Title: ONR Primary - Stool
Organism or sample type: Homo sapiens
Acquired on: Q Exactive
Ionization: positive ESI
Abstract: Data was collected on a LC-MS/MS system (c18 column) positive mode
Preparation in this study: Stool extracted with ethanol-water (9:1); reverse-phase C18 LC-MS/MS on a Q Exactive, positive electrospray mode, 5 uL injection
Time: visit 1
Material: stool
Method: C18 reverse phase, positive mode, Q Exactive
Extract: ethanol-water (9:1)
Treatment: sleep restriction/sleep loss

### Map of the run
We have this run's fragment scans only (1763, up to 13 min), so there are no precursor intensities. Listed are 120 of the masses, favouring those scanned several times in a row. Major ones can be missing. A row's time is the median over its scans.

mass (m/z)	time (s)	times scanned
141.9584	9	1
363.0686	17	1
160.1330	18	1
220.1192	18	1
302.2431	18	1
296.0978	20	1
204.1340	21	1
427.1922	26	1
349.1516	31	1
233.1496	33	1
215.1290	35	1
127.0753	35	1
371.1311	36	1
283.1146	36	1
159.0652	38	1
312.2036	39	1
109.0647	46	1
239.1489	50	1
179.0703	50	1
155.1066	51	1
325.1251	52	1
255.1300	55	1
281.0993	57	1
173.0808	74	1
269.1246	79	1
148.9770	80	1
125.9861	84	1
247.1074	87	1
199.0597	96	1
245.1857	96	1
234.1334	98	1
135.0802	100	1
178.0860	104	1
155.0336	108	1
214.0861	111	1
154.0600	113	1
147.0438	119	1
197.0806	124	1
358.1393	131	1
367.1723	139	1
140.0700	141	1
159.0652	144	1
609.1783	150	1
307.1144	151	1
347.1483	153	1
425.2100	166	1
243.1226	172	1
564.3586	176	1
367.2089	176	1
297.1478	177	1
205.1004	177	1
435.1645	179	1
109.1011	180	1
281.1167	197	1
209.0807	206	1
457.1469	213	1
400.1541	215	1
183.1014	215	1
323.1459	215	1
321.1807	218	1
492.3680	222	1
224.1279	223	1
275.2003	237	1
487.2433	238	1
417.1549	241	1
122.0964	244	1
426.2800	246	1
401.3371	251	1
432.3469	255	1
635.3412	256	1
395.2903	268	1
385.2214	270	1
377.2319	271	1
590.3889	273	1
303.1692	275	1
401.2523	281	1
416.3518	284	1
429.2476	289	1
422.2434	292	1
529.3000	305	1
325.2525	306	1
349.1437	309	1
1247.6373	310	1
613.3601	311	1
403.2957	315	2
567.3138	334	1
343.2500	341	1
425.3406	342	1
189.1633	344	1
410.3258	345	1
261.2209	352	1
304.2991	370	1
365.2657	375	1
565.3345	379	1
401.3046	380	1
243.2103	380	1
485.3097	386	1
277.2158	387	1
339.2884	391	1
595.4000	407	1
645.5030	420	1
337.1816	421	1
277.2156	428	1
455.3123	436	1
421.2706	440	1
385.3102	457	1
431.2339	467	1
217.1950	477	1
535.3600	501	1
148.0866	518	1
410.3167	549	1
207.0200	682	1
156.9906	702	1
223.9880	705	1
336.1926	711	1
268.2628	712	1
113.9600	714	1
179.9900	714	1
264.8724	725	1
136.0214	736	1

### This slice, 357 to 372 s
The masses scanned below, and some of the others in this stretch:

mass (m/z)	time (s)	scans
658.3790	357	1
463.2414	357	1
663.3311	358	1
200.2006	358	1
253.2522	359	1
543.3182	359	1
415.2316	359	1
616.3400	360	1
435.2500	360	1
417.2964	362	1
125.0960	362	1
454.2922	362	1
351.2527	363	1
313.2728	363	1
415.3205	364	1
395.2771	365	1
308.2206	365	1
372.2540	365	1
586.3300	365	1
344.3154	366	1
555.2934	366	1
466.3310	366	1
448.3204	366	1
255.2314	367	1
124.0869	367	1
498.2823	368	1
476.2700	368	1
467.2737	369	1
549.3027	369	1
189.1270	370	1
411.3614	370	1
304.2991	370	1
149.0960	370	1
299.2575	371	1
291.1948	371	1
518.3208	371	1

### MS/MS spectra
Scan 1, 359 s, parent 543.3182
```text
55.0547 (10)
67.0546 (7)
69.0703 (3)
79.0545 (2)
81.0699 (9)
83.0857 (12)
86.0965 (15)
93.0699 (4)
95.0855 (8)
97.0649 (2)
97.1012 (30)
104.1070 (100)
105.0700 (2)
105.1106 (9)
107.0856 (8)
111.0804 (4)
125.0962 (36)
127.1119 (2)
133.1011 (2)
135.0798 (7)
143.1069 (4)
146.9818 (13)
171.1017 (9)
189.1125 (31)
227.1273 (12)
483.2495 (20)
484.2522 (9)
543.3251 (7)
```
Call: Low-mass fragments fit 171.1017 C9H15O3+, 125.0962 C8H13O+, 107.0856 C8H11+, 104.1070 C5H14NO+, 97.1012 C7H13+, 95.0855 C7H11+, 86.0965 C5H12N+, 83.0857 C6H11+, 81.0699 C6H9+, 67.0546 C5H7+, 55.0547 C4H7+. No formula scored well. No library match.

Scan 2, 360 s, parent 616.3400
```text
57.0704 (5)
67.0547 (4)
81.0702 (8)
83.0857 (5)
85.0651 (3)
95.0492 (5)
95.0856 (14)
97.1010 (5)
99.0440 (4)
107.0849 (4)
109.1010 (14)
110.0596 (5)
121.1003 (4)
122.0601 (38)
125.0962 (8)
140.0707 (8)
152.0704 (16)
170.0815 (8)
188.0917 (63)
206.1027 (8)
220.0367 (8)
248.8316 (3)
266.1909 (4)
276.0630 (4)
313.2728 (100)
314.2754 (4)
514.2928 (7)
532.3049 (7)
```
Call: Low-mass fragments fit 170.0815 C8H12NO3+, 152.0704 C8H10NO2+, 140.0707 C7H10NO2+, 125.0962 C8H13O+, 122.0601 C7H8NO+, 109.1010 C8H13+, 97.1010 C7H13+, 95.0856 C7H11+, 81.0702 C6H9+. Formula candidates: C34H51NO7P+ 0.13. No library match.

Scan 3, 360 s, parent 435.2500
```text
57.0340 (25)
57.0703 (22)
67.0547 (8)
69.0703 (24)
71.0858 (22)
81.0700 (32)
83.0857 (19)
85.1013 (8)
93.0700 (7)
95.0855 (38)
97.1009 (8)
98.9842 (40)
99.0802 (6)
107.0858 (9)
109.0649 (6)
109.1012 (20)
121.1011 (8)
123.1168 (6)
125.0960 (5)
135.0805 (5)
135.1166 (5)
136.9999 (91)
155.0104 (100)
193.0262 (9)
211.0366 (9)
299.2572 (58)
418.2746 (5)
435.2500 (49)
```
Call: A weak lead: LPG 15:0, C21H43O9P, [M+H-2H2O]+.
Annotated peaks: 57.0340: C3H5O+ | 57.0703: C4H9+ | 67.0547: C5H7+ | 69.0703: C5H9+ | 71.0858: C5H11+ | 81.0700: C6H9+ | 83.0857: C6H11+ | 85.1013: C6H13+ | 93.0700: C7H9+ | 95.0855: C7H11+ | 97.1009: C7H13+ | 98.9842: H4O4P+ | 99.0802: C6H11O+ | 107.0858: C8H11+ | 109.0649: C7H9O+ | 109.1012: C8H13+ | 121.1011: C9H13+ | 123.1168: C9H15+ | 125.0960: C8H13O+ | 135.0805: C9H11O+ | 135.1166: C10H15+ | 136.9999: C3H6O4P+ | 155.0104: C3H8O5P+ | 193.0262: C6H10O5P+ | 211.0366: C6H12O6P+ | 299.2572: C18H35O3+ | 435.2500: C21H40O7P+ precursor

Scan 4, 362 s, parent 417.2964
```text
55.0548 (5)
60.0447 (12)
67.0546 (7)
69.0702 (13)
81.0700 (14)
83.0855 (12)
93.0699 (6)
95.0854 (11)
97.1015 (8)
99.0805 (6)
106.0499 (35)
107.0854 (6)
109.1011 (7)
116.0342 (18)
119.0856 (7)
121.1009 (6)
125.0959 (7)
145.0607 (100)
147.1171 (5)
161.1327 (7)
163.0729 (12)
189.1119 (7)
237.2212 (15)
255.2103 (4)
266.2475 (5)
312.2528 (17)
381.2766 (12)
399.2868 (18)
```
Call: Likely formula C21H40N2O6 ([M+H]+, ion C21H41N2O6+). This scan alone may not settle the call.
Annotated peaks: 55.0548: C4H7+ | 60.0447: C2H6NO+ | 67.0546: C5H7+ | 69.0702: C5H9+ | 81.0700: C6H9+ | 83.0855: C6H11+ | 93.0699: C7H9+ | 95.0854: C7H11+ | 97.1015: C7H13+ | 99.0805: C6H11O+ | 106.0499: C3H8NO3+ | 107.0854: C8H11+ | 109.1011: C8H13+ | 116.0342: C4H6NO3+ | 119.0856: C9H11+ | 121.1009: C9H13+ | 125.0959: C8H13O+ | 145.0607: C5H9N2O3+ | 147.1171: C11H15+ | 161.1327: C12H17+ | 189.1119: C9H17O4+ | 237.2212: C16H29O+ | 255.2103: C19H27+ | 266.2475: C17H32NO+ | 312.2528: C18H34NO3+ | 399.2868: C21H39N2O5+ (H2O lost)
Possible structures for C21H40N2O6 [M+H]+ (probability): 0.11 CCCCCCCCCCCCCC(O)CC(=O)NCC(=O)NC(CO)C(=O)O (in silico) | 0.04 CC(C)CCCCCCCCCCC(O)CC(=O)NCC(=O)NC(CO)C(=O)O (in silico) | 0.85 not listed

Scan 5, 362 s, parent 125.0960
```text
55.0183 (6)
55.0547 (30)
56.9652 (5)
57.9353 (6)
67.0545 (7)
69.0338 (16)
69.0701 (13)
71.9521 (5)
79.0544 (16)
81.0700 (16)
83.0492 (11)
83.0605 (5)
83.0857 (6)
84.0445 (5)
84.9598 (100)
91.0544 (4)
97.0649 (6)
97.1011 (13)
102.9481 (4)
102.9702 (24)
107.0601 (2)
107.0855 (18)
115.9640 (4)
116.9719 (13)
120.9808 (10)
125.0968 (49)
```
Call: Likely formula C8H12O ([M+H]+, ion C8H13O+).

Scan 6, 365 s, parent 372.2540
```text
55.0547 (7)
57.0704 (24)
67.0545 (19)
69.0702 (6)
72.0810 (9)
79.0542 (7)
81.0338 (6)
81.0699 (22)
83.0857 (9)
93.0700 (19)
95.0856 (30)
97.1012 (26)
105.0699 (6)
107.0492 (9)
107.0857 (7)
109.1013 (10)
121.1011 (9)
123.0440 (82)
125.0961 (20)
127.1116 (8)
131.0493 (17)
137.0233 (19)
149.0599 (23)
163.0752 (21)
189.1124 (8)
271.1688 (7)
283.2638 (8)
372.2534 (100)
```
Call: Likely formula C23H33NO3 ([M+H]+, ion C23H34NO3+).
Annotated peaks: 55.0547: C4H7+ | 57.0704: C4H9+ | 67.0545: C5H7+ | 69.0702: C5H9+ | 72.0810: C4H10N+ | 79.0542: C6H7+ | 81.0338: C5H5O+ | 81.0699: C6H9+ | 83.0857: C6H11+ | 93.0700: C7H9+ | 95.0856: C7H11+ | 97.1012: C7H13+ | 105.0699: C8H9+ | 107.0492: C7H7O+ | 107.0857: C8H11+ | 109.1013: C8H13+ | 121.1011: C9H13+ | 123.0440: C7H7O2+ | 125.0961: C8H13O+ | 127.1116: C8H15O+ | 131.0493: C9H7O+ | 137.0233: C7H5O3+ | 149.0599: C9H9O2+ | 163.0752: C10H11O2+ | 271.1688: C18H23O2+ | 372.2534: C23H34NO3+ precursor
Possible structures for C23H33NO3 [M+H]+ (probability): 0.18 CC(C)CNC(=O)C=CC=CCCCCCCC=Cc1ccc(O)c(O)c1 (in silico) | 0.03 CC(C)CNC(=O)C=CCCCCCCCC=Cc1ccc2c(c1)OCO2 | 0.79 not listed

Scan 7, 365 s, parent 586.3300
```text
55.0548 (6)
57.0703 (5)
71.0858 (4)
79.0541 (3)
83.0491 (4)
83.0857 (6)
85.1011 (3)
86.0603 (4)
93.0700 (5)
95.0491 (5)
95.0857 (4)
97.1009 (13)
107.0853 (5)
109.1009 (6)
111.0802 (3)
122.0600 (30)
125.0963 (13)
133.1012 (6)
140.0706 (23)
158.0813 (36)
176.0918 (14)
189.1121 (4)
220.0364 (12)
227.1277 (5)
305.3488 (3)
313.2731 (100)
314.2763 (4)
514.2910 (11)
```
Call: Low-mass fragments fit 158.0813 C7H12NO3+, 140.0706 C7H10NO2+, 133.1012 C10H13+, 125.0963 C8H13O+, 122.0600 C7H8NO+, 109.1009 C8H13+, 107.0853 C8H11+, 97.1009 C7H13+, 95.0491 C6H7O+, 83.0857 C6H11+, 55.0548 C4H7+. No formula scored well. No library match.

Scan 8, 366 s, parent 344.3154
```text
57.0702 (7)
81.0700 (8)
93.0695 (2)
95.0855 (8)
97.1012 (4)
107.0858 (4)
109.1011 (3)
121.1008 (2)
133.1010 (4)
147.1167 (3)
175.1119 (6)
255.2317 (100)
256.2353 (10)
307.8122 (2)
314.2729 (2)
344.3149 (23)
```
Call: Likely formula C20H42NO3 ([M]+, ion C20H42NO3+).
Annotated peaks: 57.0702: C4H9+ | 81.0700: C6H9+ | 95.0855: C7H11+ | 97.1012: C7H13+ | 255.2317: C16H31O2+ (C4H11NO lost) | 344.3149: C20H42NO3+ precursor
Possible structures for C20H42NO3 [M]+ (probability): 0.13 CCCCCCCCCCCCCC(=O)OCC[N+](C)(C)CCO (in silico) | 0.87 not listed

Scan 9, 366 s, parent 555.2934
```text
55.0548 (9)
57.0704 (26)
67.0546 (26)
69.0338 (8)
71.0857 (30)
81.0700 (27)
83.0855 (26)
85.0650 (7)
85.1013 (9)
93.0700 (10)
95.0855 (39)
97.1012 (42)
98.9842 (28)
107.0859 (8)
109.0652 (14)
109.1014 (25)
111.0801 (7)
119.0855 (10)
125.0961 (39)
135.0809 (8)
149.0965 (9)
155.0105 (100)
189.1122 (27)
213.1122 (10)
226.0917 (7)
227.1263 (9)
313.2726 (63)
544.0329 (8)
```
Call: A weak lead: LPI 16:0, C25H49O12P, [M+H-H2O]+. This scan alone may not settle the call.
Annotated peaks: 55.0548: C4H7+ | 57.0704: C4H9+ | 67.0546: C5H7+ | 69.0338: C4H5O+ | 71.0857: C5H11+ | 81.0700: C6H9+ | 83.0855: C6H11+ | 85.0650: C5H9O+ | 85.1013: C6H13+ | 93.0700: C7H9+ | 95.0855: C7H11+ | 97.1012: C7H13+ | 98.9842: H4O4P+ | 107.0859: C8H11+ | 109.0652: C7H9O+ | 109.1014: C8H13+ | 111.0801: C7H11O+ | 119.0855: C9H11+ | 125.0961: C8H13O+ | 135.0809: C9H11O+ | 149.0965: C10H13O+ | 155.0105: C3H8O5P+ | 189.1122: C9H17O4+ | 213.1122: C11H17O4+ | 313.2726: C19H37O3+

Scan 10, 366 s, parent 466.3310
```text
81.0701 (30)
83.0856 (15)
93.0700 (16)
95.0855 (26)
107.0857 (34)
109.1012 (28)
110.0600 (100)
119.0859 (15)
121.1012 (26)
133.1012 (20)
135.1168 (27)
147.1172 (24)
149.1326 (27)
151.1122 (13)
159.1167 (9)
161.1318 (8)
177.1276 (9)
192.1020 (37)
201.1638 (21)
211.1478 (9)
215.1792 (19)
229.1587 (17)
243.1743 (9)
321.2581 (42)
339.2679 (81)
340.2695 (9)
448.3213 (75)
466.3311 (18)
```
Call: Level 3: related to the [M+H-H2O]+ ion of Phe-DCA, CC(CCC(=O)NC(Cc1ccccc1)C(=O)O)C1CCC2C3CCC4CC(O)CCC4(C)C3CC(O)C12C, with -C3H4O (-56.0262 Da). (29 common, 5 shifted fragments) Ion formula C30H44NO3+. The link is tentative.
Annotated peaks: 95.0855: C7H11+ | 107.0857: C8H11+ | 109.1012: C8H13+ | 110.0600: C6H8NO+ | 119.0859: C9H11+ | 121.1012: C9H13+ | 133.1012: C10H13+ | 135.1168: C10H15+ | 147.1172: C11H15+ | 149.1326: C11H17+ | 159.1167: C12H15+ | 161.1318: C12H17+ | 177.1276: C12H17O+ | 192.1020: C11H14NO2+ | 201.1638: C15H21+ | 211.1478: C16H19+ | 215.1792: C16H23+ | 229.1587: C16H21O+ | 243.1743: C17H23O+ | 321.2581: C24H33+ | 339.2679: C24H35O+ | 448.3213: C30H42NO2+ (H2O lost) | 466.3311: C30H44NO3+ precursor

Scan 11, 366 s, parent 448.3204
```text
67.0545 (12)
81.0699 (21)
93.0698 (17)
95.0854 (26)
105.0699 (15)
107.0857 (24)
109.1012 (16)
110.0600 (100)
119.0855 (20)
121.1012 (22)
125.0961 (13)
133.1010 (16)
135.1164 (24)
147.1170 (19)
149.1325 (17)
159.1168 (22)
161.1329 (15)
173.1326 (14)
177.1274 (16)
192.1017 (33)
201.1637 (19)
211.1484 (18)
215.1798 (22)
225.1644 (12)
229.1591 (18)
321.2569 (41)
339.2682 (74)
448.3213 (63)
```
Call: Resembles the [M+H-2H2O]+ spectrum of Phe-DCA (CC(CCC(=O)NC(Cc1ccccc1)C(=O)O)C1CCC2C3CCC4CC(O)CCC4(C)C3CC(O)C12C, m/z 504.3472); the precursor differs by -C3H4O. (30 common, 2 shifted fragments) Ion formula C30H42NO2+. The scaffold is a hypothesis.
Annotated peaks: 81.0699: C6H9+ | 95.0854: C7H11+ | 107.0857: C8H11+ | 109.1012: C8H13+ | 110.0600: C6H8NO+ | 119.0855: C9H11+ | 121.1012: C9H13+ | 133.1010: C10H13+ | 135.1164: C10H15+ | 147.1170: C11H15+ | 149.1325: C11H17+ | 159.1168: C12H15+ | 161.1329: C12H17+ | 173.1326: C13H17+ | 177.1274: C12H17O+ | 192.1017: C11H14NO2+ | 201.1637: C15H21+ | 211.1484: C16H19+ | 215.1798: C16H23+ | 225.1644: C17H21+ | 229.1591: C16H21O+ | 321.2569: C24H33+ | 339.2682: C24H35O+ | 448.3213: C30H42NO2+ precursor

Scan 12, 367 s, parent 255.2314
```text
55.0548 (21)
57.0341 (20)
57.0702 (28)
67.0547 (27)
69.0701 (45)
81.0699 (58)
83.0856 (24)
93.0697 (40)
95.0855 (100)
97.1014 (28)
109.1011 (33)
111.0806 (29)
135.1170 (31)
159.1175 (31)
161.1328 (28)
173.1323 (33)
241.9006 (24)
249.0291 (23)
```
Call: Composition C16H31O2+; not identified further.
Annotated peaks: 55.0548: C4H7+ | 57.0341: C3H5O+ | 57.0702: C4H9+ | 67.0547: C5H7+ | 69.0701: C5H9+ | 81.0699: C6H9+ | 83.0856: C6H11+ | 93.0697: C7H9+ | 95.0855: C7H11+ | 97.1014: C7H13+ | 109.1011: C8H13+ | 111.0806: C7H11O+ | 135.1170: C10H15+

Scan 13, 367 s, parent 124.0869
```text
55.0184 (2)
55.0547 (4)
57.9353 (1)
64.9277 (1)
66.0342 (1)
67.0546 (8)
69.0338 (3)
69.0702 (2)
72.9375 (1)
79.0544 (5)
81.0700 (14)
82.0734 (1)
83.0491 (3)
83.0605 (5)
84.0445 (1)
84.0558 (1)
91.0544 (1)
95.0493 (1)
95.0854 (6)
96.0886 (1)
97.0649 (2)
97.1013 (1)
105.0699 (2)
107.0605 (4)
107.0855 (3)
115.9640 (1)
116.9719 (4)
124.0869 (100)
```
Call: Composition C6H10N3+; not identified further.

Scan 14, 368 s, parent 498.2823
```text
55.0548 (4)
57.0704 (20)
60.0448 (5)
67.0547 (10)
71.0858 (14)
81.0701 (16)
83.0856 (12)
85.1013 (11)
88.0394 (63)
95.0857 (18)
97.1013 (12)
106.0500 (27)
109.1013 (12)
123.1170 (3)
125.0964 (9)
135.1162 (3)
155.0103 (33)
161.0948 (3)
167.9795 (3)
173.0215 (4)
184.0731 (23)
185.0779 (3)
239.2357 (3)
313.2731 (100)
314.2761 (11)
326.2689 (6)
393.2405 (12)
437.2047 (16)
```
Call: A weak lead: LPS 16:0, C22H44NO9P, [M+H]+.
Annotated peaks: 55.0548: C4H7+ | 57.0704: C4H9+ | 60.0448: C2H6NO+ | 67.0547: C5H7+ | 71.0858: C5H11+ | 81.0701: C6H9+ | 83.0856: C6H11+ | 85.1013: C6H13+ | 88.0394: C3H6NO2+ | 95.0857: C7H11+ | 97.1013: C7H13+ | 106.0500: C3H8NO3+ | 109.1013: C8H13+ | 125.0964: C8H13O+ | 155.0103: C3H8O5P+ | 173.0215: C3H10O6P+ | 184.0731: C5H15NO4P+ | 313.2731: C19H37O3+ | 326.2689: C19H36NO3+ | 393.2405: C19H38O6P+

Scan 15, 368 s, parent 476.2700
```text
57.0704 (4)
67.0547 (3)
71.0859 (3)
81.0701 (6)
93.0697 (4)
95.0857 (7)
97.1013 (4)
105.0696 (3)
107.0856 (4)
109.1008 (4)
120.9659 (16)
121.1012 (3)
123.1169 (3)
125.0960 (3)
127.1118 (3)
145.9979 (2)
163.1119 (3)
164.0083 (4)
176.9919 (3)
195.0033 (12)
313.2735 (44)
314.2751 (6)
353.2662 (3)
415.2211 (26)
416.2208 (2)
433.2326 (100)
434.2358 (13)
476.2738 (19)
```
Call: Low-mass fragments fit 95.0857 C7H11+, 81.0701 C6H9+. No formula scored well. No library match.

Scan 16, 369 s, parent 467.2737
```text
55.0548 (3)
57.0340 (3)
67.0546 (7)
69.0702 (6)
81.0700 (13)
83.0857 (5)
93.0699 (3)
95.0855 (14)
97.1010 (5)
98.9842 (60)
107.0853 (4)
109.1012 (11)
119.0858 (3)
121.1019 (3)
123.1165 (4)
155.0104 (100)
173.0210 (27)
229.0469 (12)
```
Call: Composition C22H44O8P+; not identified further. Likely class: Glycerophospholipids.
Annotated peaks: 67.0546: C5H7+ | 69.0702: C5H9+ | 81.0700: C6H9+ | 83.0857: C6H11+ | 95.0855: C7H11+ | 97.1010: C7H13+ | 98.9842: H4O4P+ | 109.1012: C8H13+ | 123.1165: C9H15+ | 155.0104: C3H8O5P+ | 173.0210: C3H10O6P+ | 229.0469: C6H14O7P+

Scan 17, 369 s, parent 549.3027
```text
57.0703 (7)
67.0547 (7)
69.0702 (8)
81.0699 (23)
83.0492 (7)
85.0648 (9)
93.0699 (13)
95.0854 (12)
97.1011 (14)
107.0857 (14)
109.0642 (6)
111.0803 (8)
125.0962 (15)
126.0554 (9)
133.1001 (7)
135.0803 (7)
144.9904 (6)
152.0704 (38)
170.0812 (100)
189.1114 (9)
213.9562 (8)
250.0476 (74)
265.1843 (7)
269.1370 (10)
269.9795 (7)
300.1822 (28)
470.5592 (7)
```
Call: Low-mass fragments fit 170.0812 C8H12NO3+, 152.0704 C8H10NO2+, 135.0803 C9H11O+, 126.0554 C6H8NO2+, 125.0962 C8H13O+, 111.0803 C7H11O+, 107.0857 C8H11+, 97.1011 C7H13+, 95.0854 C7H11+, 93.0699 C7H9+, 85.0648 C5H9O+, 83.0492 C5H7O+, 81.0699 C6H9+, 69.0702 C5H9+, 67.0547 C5H7+, 57.0703 C4H9+. No formula scored well. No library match.

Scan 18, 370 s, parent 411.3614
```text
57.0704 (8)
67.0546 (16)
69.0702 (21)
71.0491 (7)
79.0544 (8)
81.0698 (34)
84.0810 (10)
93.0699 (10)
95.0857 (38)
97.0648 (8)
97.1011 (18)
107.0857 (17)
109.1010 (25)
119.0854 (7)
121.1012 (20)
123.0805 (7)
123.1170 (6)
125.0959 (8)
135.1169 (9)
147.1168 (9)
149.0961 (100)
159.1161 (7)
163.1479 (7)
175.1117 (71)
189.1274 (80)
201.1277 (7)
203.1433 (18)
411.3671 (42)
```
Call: Composition C29H47O+; not identified further. Likely class: Prenol lipids.
Annotated peaks: 57.0704: C4H9+ | 67.0546: C5H7+ | 69.0702: C5H9+ | 71.0491: C4H7O+ | 79.0544: C6H7+ | 81.0698: C6H9+ | 93.0699: C7H9+ | 95.0857: C7H11+ | 97.0648: C6H9O+ | 97.1011: C7H13+ | 107.0857: C8H11+ | 109.1010: C8H13+ | 119.0854: C9H11+ | 121.1012: C9H13+ | 123.0805: C8H11O+ | 123.1170: C9H15+ | 125.0959: C8H13O+ | 135.1169: C10H15+ | 147.1168: C11H15+ | 149.0961: C10H13O+ | 159.1161: C12H15+ | 163.1479: C12H19+ | 175.1117: C12H15O+ | 189.1274: C13H17O+ | 201.1277: C14H17O+ | 203.1433: C14H19O+

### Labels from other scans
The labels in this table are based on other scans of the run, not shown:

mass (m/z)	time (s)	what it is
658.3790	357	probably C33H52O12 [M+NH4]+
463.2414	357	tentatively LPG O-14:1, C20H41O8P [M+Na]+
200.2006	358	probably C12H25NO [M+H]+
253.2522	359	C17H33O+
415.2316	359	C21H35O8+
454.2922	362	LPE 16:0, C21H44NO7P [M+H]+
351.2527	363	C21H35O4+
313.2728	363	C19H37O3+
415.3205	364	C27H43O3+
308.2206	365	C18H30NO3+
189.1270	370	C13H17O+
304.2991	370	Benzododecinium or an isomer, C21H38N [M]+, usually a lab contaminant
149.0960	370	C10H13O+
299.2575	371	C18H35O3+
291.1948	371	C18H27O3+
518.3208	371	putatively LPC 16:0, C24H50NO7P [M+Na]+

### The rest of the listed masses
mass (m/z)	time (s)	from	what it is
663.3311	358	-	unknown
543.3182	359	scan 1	unknown
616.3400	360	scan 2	unknown
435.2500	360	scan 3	tentatively LPG 15:0, C21H43O9P [M+H-2H2O]+
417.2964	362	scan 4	probably C21H40N2O6 [M+H]+
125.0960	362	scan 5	probably C8H12O [M+H]+
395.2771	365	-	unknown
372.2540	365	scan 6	probably C23H33NO3 [M+H]+
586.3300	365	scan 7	unknown
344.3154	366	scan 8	probably C20H42NO3 [M]+
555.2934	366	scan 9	tentatively LPI 16:0, C25H49O12P [M+H-H2O]+
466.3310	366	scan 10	C30H44NO3+
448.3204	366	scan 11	C30H42NO2+
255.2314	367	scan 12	C16H31O2+
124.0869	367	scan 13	probably C6H10N3+
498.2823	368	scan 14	tentatively LPS 16:0, C22H44NO9P [M+H]+
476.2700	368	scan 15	unknown
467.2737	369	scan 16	C22H44O8P+
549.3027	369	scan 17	unknown
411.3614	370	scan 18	C29H47O+